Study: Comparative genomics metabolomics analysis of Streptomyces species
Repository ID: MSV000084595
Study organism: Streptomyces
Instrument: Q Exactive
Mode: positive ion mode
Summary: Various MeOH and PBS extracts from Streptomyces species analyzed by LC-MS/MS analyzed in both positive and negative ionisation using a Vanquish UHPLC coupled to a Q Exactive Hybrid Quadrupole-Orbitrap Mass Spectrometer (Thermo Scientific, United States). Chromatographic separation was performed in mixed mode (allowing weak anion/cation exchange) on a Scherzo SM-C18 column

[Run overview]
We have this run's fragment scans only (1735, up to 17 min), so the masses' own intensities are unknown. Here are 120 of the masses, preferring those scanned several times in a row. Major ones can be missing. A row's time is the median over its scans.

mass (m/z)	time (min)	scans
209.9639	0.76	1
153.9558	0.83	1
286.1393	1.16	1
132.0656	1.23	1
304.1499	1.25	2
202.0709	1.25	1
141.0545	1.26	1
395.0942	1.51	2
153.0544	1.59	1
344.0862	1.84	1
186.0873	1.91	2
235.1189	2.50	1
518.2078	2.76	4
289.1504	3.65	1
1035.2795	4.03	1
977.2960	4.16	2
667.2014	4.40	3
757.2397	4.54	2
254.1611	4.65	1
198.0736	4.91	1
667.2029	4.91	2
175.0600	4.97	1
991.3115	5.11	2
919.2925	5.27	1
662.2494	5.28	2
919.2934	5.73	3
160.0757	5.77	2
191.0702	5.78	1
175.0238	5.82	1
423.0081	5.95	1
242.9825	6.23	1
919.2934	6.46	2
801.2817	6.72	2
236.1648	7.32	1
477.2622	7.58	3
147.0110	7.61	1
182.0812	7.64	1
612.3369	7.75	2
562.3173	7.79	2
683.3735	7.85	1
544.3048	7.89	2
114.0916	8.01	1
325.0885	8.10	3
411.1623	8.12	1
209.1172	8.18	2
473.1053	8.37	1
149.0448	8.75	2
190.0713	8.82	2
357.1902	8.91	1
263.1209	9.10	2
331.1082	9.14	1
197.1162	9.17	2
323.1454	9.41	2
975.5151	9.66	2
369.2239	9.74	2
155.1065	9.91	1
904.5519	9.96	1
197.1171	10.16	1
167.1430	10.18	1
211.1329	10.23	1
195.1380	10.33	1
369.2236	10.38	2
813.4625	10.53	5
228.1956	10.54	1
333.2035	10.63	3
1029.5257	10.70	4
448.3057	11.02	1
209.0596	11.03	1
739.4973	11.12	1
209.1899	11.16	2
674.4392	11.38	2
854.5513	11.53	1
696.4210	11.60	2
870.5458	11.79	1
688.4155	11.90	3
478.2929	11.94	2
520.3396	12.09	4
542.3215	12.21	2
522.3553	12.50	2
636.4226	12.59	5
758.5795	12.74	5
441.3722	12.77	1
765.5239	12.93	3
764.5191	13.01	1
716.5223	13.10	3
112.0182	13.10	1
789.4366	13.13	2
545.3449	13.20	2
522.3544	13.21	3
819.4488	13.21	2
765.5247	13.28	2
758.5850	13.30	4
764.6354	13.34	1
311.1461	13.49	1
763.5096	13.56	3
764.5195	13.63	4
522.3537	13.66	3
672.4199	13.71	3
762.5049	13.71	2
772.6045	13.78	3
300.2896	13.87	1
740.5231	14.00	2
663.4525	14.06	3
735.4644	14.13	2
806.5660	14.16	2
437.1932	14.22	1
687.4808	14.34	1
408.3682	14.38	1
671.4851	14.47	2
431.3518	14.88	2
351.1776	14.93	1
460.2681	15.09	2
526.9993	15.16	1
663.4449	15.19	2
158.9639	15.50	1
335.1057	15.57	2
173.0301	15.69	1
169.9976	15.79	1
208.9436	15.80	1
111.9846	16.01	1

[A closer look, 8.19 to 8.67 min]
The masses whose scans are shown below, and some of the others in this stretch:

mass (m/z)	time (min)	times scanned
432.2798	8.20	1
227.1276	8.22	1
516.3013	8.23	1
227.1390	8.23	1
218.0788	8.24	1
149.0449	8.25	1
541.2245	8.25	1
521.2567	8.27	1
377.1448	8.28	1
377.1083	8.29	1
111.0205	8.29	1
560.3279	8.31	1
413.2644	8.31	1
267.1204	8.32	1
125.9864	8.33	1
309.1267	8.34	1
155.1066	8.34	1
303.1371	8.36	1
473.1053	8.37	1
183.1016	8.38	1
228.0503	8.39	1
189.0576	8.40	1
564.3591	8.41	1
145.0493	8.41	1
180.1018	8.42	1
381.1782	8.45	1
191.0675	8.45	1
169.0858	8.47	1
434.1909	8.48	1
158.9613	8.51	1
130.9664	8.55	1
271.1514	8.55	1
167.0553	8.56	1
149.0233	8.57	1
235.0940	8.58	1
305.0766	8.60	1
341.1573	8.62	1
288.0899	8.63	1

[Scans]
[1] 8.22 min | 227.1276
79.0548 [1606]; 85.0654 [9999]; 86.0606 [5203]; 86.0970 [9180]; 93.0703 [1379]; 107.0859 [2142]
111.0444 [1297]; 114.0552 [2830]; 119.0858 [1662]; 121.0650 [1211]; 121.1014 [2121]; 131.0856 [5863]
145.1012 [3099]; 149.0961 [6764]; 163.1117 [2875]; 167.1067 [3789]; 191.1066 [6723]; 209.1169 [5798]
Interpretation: Neutral losses: H2O to 209.1169, 2 H2O to 191.1066, C2H4O2 to 167.1067, CH2O2 + H2O to 163.1117. By mass alone: 149.0961 C10H13O+, 121.1014 C9H13+, 121.0650 C8H9O+, 119.0858 C9H11+, 111.0444 C6H7O2+, 107.0859 C8H11+, 93.0703 C7H9+, 86.0970 C5H12N+, 85.0654 C5H9O+, 79.0548 C6H7+. Often a marker: 86.0970 (leucine or isoleucine immonium); isomers are possible. Formula: undetermined. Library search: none.

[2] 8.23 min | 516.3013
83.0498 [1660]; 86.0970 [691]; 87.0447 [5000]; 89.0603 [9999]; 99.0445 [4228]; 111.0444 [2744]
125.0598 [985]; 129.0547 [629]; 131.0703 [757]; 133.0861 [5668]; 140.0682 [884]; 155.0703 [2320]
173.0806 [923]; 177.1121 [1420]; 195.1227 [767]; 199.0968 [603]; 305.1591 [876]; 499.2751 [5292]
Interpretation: Tentative composition C22H46NO12+.
Structure candidates for C22H42O12 [M+NH4]+, most likely first: OCCOCCOCCOCCOC1COC2C(OCCOCCOCCOCCO)COC12 28%; O=C(CCCCC(=O)OCCOCCOCCOCCO)OCCOCCOCCOCCO 6%; OCCOCCOCCOCCOCCOC1COC2C(OCCOCCOCCO)COC12 (in silico) 3%; other 63%
Peak assignments: m/z 83.0498 C5H7O+; m/z 87.0447 C4H7O2+; m/z 89.0603 C4H9O2+; m/z 99.0445 C5H7O2+; m/z 111.0444 C6H7O2+; m/z 125.0598 C7H9O2+; m/z 129.0547 C6H9O3+; m/z 131.0703 C6H11O3+; m/z 133.0861 C6H13O3+; m/z 155.0703 C8H11O3+; m/z 173.0806 C8H13O4+; m/z 177.1121 C8H17O4+; m/z 195.1227 C8H19O5+; m/z 199.0968 C10H15O4+; m/z 499.2751 C22H43O12+

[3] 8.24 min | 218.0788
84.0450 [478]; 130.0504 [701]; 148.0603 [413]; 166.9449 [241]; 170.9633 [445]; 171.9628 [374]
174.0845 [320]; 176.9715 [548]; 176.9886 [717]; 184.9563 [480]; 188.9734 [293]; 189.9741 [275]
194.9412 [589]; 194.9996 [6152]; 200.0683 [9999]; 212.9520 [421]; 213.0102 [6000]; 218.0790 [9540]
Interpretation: Tentative composition C10H13NNaO3+. This scan alone may not settle the call.

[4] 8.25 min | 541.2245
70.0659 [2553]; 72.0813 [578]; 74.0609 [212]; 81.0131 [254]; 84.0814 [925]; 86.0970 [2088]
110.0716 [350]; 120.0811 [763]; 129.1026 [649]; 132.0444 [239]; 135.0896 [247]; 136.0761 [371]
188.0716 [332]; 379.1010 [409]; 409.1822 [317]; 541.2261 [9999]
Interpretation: By mass alone: 136.0761 C8H10NO+, 132.0444 C8H6NO+, 129.1026 C6H13N2O+, 120.0811 C8H10N+, 110.0716 C5H8N3+, 86.0970 C5H12N+, 84.0814 C5H10N+, 72.0813 C4H10N+, 70.0659 C4H8N+. Often a marker: 120.0811 (phenylalanine immonium), 86.0970 (leucine or isoleucine immonium), 84.0814 (lysine or pipecolate immonium); isomers are possible. Formula: undetermined. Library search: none.

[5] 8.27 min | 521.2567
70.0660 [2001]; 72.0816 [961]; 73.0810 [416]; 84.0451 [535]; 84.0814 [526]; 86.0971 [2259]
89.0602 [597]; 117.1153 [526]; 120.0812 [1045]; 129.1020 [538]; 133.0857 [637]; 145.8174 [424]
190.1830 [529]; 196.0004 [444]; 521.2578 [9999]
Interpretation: By mass alone: 120.0812 C8H10N+, 89.0602 C4H9O2+, 86.0971 C5H12N+, 84.0814 C5H10N+, 84.0451 C4H6NO+. Often a marker: 120.0812 (phenylalanine immonium), 89.0602 (polyethylene glycol unit), 86.0971 (leucine or isoleucine immonium); isomers are possible. Formula: undetermined. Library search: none.

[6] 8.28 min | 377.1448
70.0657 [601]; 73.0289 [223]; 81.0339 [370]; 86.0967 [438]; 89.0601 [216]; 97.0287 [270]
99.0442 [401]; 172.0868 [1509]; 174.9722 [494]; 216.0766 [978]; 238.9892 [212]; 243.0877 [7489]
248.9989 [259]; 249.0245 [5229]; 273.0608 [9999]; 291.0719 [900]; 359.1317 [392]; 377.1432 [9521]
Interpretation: Ranked ion formulas (unconfirmed): C16H25O10+, score 0.74. The first would be C16H24O10 as [M+H]+. If C16H25O10+: assigned product ions: 291.0719 C11H15O9+, 273.0608 C11H13O8+, 249.0245 C8H9O9+, 243.0877 C11H15O6+, 99.0442 C5H7O2+. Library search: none.

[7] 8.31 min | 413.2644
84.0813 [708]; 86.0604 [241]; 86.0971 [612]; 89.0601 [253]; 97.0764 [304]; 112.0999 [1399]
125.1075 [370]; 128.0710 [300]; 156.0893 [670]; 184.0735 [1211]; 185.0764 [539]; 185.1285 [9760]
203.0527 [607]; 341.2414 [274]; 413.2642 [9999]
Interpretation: By mass alone: 86.0971 C5H12N+, 84.0813 C5H10N+. Ranked ion formulas (unconfirmed): C21H37N2O6+, score 0.44. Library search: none.

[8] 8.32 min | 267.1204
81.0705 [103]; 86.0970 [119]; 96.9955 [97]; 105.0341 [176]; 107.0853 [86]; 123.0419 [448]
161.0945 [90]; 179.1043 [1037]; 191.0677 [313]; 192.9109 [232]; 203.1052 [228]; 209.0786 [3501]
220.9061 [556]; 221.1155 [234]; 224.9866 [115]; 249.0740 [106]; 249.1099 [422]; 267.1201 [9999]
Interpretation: Ion C12H20NaO5+, likely [M+Na]+ of C12H20O5; structure open.
Peak assignments: m/z 105.0341 C7H5O+; m/z 123.0419 C5H8NaO2+; m/z 179.1043 C9H16NaO2+; m/z 191.0677 C9H12NaO3+; m/z 203.1052 C11H16NaO2+; m/z 209.0786 C9H14NaO4+; m/z 221.1155 C11H18NaO3+; m/z 249.1099 C12H18NaO4+; m/z 267.1201 C12H20NaO5+ (precursor)

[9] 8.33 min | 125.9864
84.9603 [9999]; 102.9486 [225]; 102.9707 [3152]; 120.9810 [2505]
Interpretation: Reads as calcium adduct ion (CaC3H4NO2+).

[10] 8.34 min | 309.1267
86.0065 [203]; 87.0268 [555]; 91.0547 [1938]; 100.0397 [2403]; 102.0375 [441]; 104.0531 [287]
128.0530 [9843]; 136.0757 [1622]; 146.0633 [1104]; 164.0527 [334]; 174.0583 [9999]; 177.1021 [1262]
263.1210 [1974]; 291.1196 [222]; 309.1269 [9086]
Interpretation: Likely benzylpenilloic acid, CC1(C)SC(CNC(=O)Cc2ccccc2)NC1C(=O)O (C15H20N2O3S, [M+H]+). Likely class: Carboxylic acids and derivatives.
Structure candidates for C15H20N2O3S [M+H]+, most likely first: benzylpenilloic acid, CC1(C)SC(CNC(=O)Cc2ccccc2)NC1C(=O)O 79%; other 21%
Peak assignments: m/z 87.0268 C4H7S+; m/z 91.0547 C7H7+ benzyl/tropylium; m/z 100.0397 C4H6NO2+; m/z 102.0375 C4H8NS+; m/z 128.0530 C6H10NS+; m/z 136.0757 C8H10NO+ (piece *NC(=O)Cc1ccccc1); m/z 146.0633 C6H12NOS+; m/z 174.0583 C7H12NO2S+ (piece *CC1NC(C(=O)O)C(C)(C)S1); m/z 177.1021 C10H13N2O+; m/z 309.1269 C15H21N2O3S+ (precursor)

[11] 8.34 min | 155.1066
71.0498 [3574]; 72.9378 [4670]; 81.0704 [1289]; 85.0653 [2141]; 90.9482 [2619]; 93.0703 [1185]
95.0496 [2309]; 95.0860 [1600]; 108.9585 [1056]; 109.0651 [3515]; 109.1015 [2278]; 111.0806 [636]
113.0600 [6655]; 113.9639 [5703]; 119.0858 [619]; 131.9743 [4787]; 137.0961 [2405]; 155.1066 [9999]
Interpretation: Ion C9H15O2+, likely [M+H]+ of C9H14O2; structure open.
Peak assignments: m/z 71.0498 C4H7O+; m/z 81.0704 C6H9+; m/z 85.0653 C5H9O+; m/z 93.0703 C7H9+; m/z 95.0496 C6H7O+; m/z 95.0860 C7H11+; m/z 109.0651 C7H9O+; m/z 109.1015 C8H13+; m/z 111.0806 C7H11O+; m/z 113.0600 C6H9O2+; m/z 119.0858 C9H11+; m/z 137.0961 C9H13O+; m/z 155.1066 C9H15O2+ (precursor)

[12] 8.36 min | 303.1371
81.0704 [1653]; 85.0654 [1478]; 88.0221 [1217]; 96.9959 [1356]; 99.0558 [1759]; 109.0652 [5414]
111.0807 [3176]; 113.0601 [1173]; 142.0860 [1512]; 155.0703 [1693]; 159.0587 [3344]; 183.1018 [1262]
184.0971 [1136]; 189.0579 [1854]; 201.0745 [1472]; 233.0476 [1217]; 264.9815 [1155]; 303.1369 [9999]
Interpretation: Ion C13H23N2O4S+, likely [M+H]+ of C13H22N2O4S; structure open.
Peak assignments: m/z 81.0704 C6H9+; m/z 85.0654 C5H9O+; m/z 88.0221 C3H6NS+; m/z 96.9959 CH5O3S+; m/z 99.0558 C4H7N2O+; m/z 109.0652 C7H9O+; m/z 111.0807 C7H11O+; m/z 113.0601 C6H9O2+; m/z 142.0860 C7H12NO2+; m/z 155.0703 C8H11O3+; m/z 159.0587 C6H11N2OS+; m/z 183.1018 C10H15O3+; m/z 184.0971 C9H14NO3+; m/z 189.0579 C8H13O3S+; m/z 303.1369 C13H23N2O4S+ (precursor)

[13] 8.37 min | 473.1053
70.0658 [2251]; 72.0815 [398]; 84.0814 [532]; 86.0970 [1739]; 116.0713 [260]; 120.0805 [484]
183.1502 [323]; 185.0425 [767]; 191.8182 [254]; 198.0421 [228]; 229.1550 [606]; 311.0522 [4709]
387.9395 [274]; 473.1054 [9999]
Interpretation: By mass alone: 116.0713 C5H10NO2+, 86.0970 C5H12N+, 84.0814 C5H10N+, 72.0815 C4H10N+, 70.0658 C4H8N+. Often a marker: 86.0970 (leucine or isoleucine immonium), 70.0658 (proline immonium); isomers are possible. Formula: undetermined. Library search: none.

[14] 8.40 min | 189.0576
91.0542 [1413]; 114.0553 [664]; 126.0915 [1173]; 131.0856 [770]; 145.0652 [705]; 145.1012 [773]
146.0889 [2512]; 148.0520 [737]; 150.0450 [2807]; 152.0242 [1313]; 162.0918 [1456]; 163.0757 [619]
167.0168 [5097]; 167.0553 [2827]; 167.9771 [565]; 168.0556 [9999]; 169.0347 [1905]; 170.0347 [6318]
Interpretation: By mass alone: 114.0553 C5H8NO2+. Formula: undetermined. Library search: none.

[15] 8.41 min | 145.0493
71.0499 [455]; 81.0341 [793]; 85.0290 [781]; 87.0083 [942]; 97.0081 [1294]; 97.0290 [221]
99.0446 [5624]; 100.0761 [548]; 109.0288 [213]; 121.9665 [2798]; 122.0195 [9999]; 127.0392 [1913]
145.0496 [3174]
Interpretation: Ion formula C6H9O4+; adduct and structure open. Much of the strong signal is not assigned to this ion.

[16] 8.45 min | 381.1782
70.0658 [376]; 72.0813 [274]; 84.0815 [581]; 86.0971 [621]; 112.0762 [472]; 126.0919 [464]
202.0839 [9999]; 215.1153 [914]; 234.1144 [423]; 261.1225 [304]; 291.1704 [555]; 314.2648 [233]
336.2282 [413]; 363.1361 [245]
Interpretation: Ion formula C20H26N2NaO4+; adduct and structure open.
Peak assignments: m/z 84.0815 C5H10N+; m/z 86.0971 C5H12N+; m/z 112.0762 C6H10NO+; m/z 126.0919 C7H12NO+; m/z 202.0839 C10H13NNaO2+; m/z 215.1153 C11H16N2NaO+; m/z 291.1704 C16H23N2O3+

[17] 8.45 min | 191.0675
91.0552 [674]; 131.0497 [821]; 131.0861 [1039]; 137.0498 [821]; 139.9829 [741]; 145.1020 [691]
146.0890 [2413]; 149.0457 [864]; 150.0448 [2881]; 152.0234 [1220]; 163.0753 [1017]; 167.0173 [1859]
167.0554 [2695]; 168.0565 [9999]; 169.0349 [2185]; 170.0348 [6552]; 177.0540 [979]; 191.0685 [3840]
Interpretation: Ion formula C9H12NaO3+; adduct and structure open. Another ion of the same compound would help confirm this. Much of the strong signal is not assigned to this ion.

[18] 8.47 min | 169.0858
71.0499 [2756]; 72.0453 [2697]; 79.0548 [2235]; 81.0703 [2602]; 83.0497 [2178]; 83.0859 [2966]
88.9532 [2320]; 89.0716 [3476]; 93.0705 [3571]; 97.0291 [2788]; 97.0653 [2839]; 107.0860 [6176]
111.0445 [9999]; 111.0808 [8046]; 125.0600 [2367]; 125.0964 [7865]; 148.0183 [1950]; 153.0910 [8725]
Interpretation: Ion C9H13O3+, likely [M+H]+ of C9H12O3; structure open.
Peak assignments: m/z 71.0499 C4H7O+; m/z 79.0548 C6H7+; m/z 81.0703 C6H9+; m/z 83.0497 C5H7O+; m/z 83.0859 C6H11+; m/z 93.0705 C7H9+; m/z 97.0291 C5H5O2+; m/z 97.0653 C6H9O+; m/z 107.0860 C8H11+; m/z 111.0445 C6H7O2+; m/z 111.0808 C7H11O+; m/z 125.0600 C7H9O2+; m/z 125.0964 C8H13O+

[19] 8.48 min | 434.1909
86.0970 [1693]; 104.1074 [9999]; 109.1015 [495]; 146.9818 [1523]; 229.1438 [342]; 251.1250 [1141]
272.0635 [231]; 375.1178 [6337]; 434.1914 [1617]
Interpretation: Tentatively the lipid LPC 9:1;O (C17H34NO8P, [M+Na]+).
Peak assignments: m/z 86.0970 C5H12N+; m/z 104.1074 C5H14NO+; m/z 109.1015 C8H13+; m/z 146.9818 C2H5NaO4P+; m/z 434.1914 C17H34NNaO8P+ (precursor)

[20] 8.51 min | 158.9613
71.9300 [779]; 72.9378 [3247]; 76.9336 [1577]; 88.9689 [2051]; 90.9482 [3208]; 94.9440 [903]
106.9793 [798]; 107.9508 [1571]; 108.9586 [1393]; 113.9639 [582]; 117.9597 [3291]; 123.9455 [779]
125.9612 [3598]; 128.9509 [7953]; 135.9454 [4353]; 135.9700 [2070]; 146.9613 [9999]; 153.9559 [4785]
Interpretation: Likely inorganic or metal-containing ion.

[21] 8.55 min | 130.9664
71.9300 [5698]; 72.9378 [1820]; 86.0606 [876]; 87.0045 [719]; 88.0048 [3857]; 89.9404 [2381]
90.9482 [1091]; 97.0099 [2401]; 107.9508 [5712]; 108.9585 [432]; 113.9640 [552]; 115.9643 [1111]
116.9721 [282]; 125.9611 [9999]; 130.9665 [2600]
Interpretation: Likely inorganic or metal-containing ion.

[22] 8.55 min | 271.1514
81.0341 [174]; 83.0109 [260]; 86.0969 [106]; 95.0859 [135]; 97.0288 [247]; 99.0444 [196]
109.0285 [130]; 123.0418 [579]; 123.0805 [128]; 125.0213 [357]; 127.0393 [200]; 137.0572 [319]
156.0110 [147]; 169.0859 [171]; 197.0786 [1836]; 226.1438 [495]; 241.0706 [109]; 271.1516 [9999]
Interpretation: Tentative composition C12H24NaO5+. Another ion of the same compound would help confirm this.
Peak assignments: m/z 81.0341 C5H5O+; m/z 83.0109 C2H4NaO2+; m/z 95.0859 C7H11+; m/z 97.0288 C5H5O2+; m/z 99.0444 C5H7O2+; m/z 109.0285 C6H5O2+; m/z 123.0418 C5H8NaO2+; m/z 123.0805 C8H11O+; m/z 125.0213 C4H6NaO3+; m/z 127.0393 C6H7O3+; m/z 137.0572 C6H10NaO2+; m/z 169.0859 C9H13O3+; m/z 197.0786 C8H14NaO4+; m/z 271.1516 C12H24NaO5+ (precursor)

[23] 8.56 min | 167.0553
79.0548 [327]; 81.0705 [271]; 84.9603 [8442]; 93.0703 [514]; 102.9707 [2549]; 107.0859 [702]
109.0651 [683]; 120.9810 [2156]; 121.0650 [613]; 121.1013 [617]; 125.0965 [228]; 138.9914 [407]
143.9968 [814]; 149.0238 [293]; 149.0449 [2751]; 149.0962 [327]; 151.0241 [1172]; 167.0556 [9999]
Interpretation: Neutral losses: H2O to 149.0449. By mass alone: 149.0449 C5H9O5+. Formula: undetermined. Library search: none.

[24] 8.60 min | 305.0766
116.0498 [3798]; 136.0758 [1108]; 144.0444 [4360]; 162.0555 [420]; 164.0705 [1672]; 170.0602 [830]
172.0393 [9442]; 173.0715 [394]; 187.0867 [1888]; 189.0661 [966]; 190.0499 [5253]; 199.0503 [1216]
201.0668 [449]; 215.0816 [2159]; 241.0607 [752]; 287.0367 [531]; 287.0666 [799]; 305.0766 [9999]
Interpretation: Tentatively 2-(2-oxo-1,2-dihydroquinoline-4-carboxamido)succinic acid, O=C(O)CC(NC(=O)c1cc(O)nc2ccccc12)C(=O)O or a related isomer (C14H12N2O6, [M+H]+). Likely class: Carboxylic acids and derivatives.
Structure candidates for C14H12N2O6 [M+H]+, most likely first: 2-(2-oxo-1,2-dihydroquinoline-4-carboxamido)succinic acid, O=C(O)CC(NC(=O)c1cc(O)nc2ccccc12)C(=O)O 30%; other 70%
Peak assignments: m/z 116.0498 C8H6N+; m/z 136.0758 C8H10NO+; m/z 144.0444 C9H6NO+; m/z 162.0555 C9H8NO2+; m/z 164.0705 C9H10NO2+; m/z 170.0602 C11H8NO+; m/z 172.0393 C10H6NO2+; m/z 173.0715 C10H9N2O+; m/z 187.0867 C11H11N2O+; m/z 189.0661 C10H9N2O2+; m/z 190.0499 C10H8NO3+; m/z 199.0503 C11H7N2O2+; m/z 201.0668 C11H9N2O2+; m/z 215.0816 C12H11N2O2+; m/z 241.0607 C13H9N2O3+; m/z 287.0666 C14H11N2O5+; m/z 305.0766 C14H13N2O6+ (precursor)

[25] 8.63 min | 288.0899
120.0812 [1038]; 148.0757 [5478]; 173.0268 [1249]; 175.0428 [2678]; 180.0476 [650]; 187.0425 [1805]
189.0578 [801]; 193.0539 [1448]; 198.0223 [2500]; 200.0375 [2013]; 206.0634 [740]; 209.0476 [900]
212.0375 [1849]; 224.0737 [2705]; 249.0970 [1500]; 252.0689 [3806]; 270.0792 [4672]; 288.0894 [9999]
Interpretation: Tentative composition C12H18NO5S+.
Peak assignments: m/z 120.0812 C8H10N+; m/z 148.0757 C9H10NO+; m/z 173.0268 C7H9O3S+; m/z 175.0428 C7H11O3S+; m/z 180.0476 C9H10NOS+; m/z 187.0425 C8H11O3S+; m/z 189.0578 C8H13O3S+; m/z 193.0539 C7H13O4S+; m/z 198.0223 C8H8NO3S+; m/z 200.0375 C8H10NO3S+; m/z 206.0634 C11H12NOS+; m/z 209.0476 C7H13O5S+; m/z 212.0375 C9H10NO3S+; m/z 252.0689 C12H14NO3S+; m/z 288.0894 C12H18NO5S+ (precursor)

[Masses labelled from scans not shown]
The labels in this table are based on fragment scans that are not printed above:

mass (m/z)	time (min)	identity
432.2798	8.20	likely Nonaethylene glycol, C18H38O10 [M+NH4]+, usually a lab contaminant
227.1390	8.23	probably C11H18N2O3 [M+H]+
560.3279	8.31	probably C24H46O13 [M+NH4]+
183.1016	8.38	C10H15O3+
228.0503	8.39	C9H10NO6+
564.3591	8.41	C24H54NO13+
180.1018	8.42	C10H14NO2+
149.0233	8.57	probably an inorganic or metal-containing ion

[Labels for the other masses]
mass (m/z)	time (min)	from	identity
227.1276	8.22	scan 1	not assigned
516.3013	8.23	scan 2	tentatively C22H46NO12+
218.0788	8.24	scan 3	tentatively C10H13NNaO3+
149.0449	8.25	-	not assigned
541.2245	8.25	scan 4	not assigned
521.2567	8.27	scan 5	not assigned
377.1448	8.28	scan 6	not assigned
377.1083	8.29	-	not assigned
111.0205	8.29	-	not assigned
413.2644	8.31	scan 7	not assigned
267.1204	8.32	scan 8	probably C12H20O5 [M+Na]+
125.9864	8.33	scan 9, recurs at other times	probably a calcium adduct ion (perhaps background, or a peak's tail)
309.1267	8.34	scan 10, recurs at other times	likely benzylpenilloic acid, C15H20N2O3S [M+H]+ (perhaps background, or a peak's tail)
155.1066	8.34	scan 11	probably C9H14O2 [M+H]+
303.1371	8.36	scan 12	probably C13H22N2O4S [M+H]+
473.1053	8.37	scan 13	not assigned
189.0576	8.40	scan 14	not assigned
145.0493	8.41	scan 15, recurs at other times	probably C6H9O4+ (the spectrum may be mixed) (perhaps background, or a peak's tail)
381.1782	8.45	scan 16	C20H26N2NaO4+
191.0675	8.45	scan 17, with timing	probably [M+Na]+ of the molecule that gives 169.0858 (C9H12O3)
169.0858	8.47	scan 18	probably C9H12O3 [M+H]+
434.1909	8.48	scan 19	tentatively LPC 9:1;O, C17H34NO8P [M+Na]+
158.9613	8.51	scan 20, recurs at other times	probably an inorganic or metal-containing ion (perhaps background, or a peak's tail)
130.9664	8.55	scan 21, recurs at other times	probably an inorganic or metal-containing ion (perhaps background, or a peak's tail)
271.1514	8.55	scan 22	tentatively C12H24NaO5+
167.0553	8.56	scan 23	not assigned
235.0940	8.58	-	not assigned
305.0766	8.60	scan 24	tentatively 2-(2-oxo-1,2-dihydroquinoline-4-carboxamido)succinic acid or an isomer, C14H12N2O6 [M+H]+
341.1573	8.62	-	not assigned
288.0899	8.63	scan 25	tentatively C12H18NO5S+

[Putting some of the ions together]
- At 8.47 min, 2 masses probably come from one molecule, C9H12O3: 169.0858 [M+H]+ and 191.0675 [M+Na]+.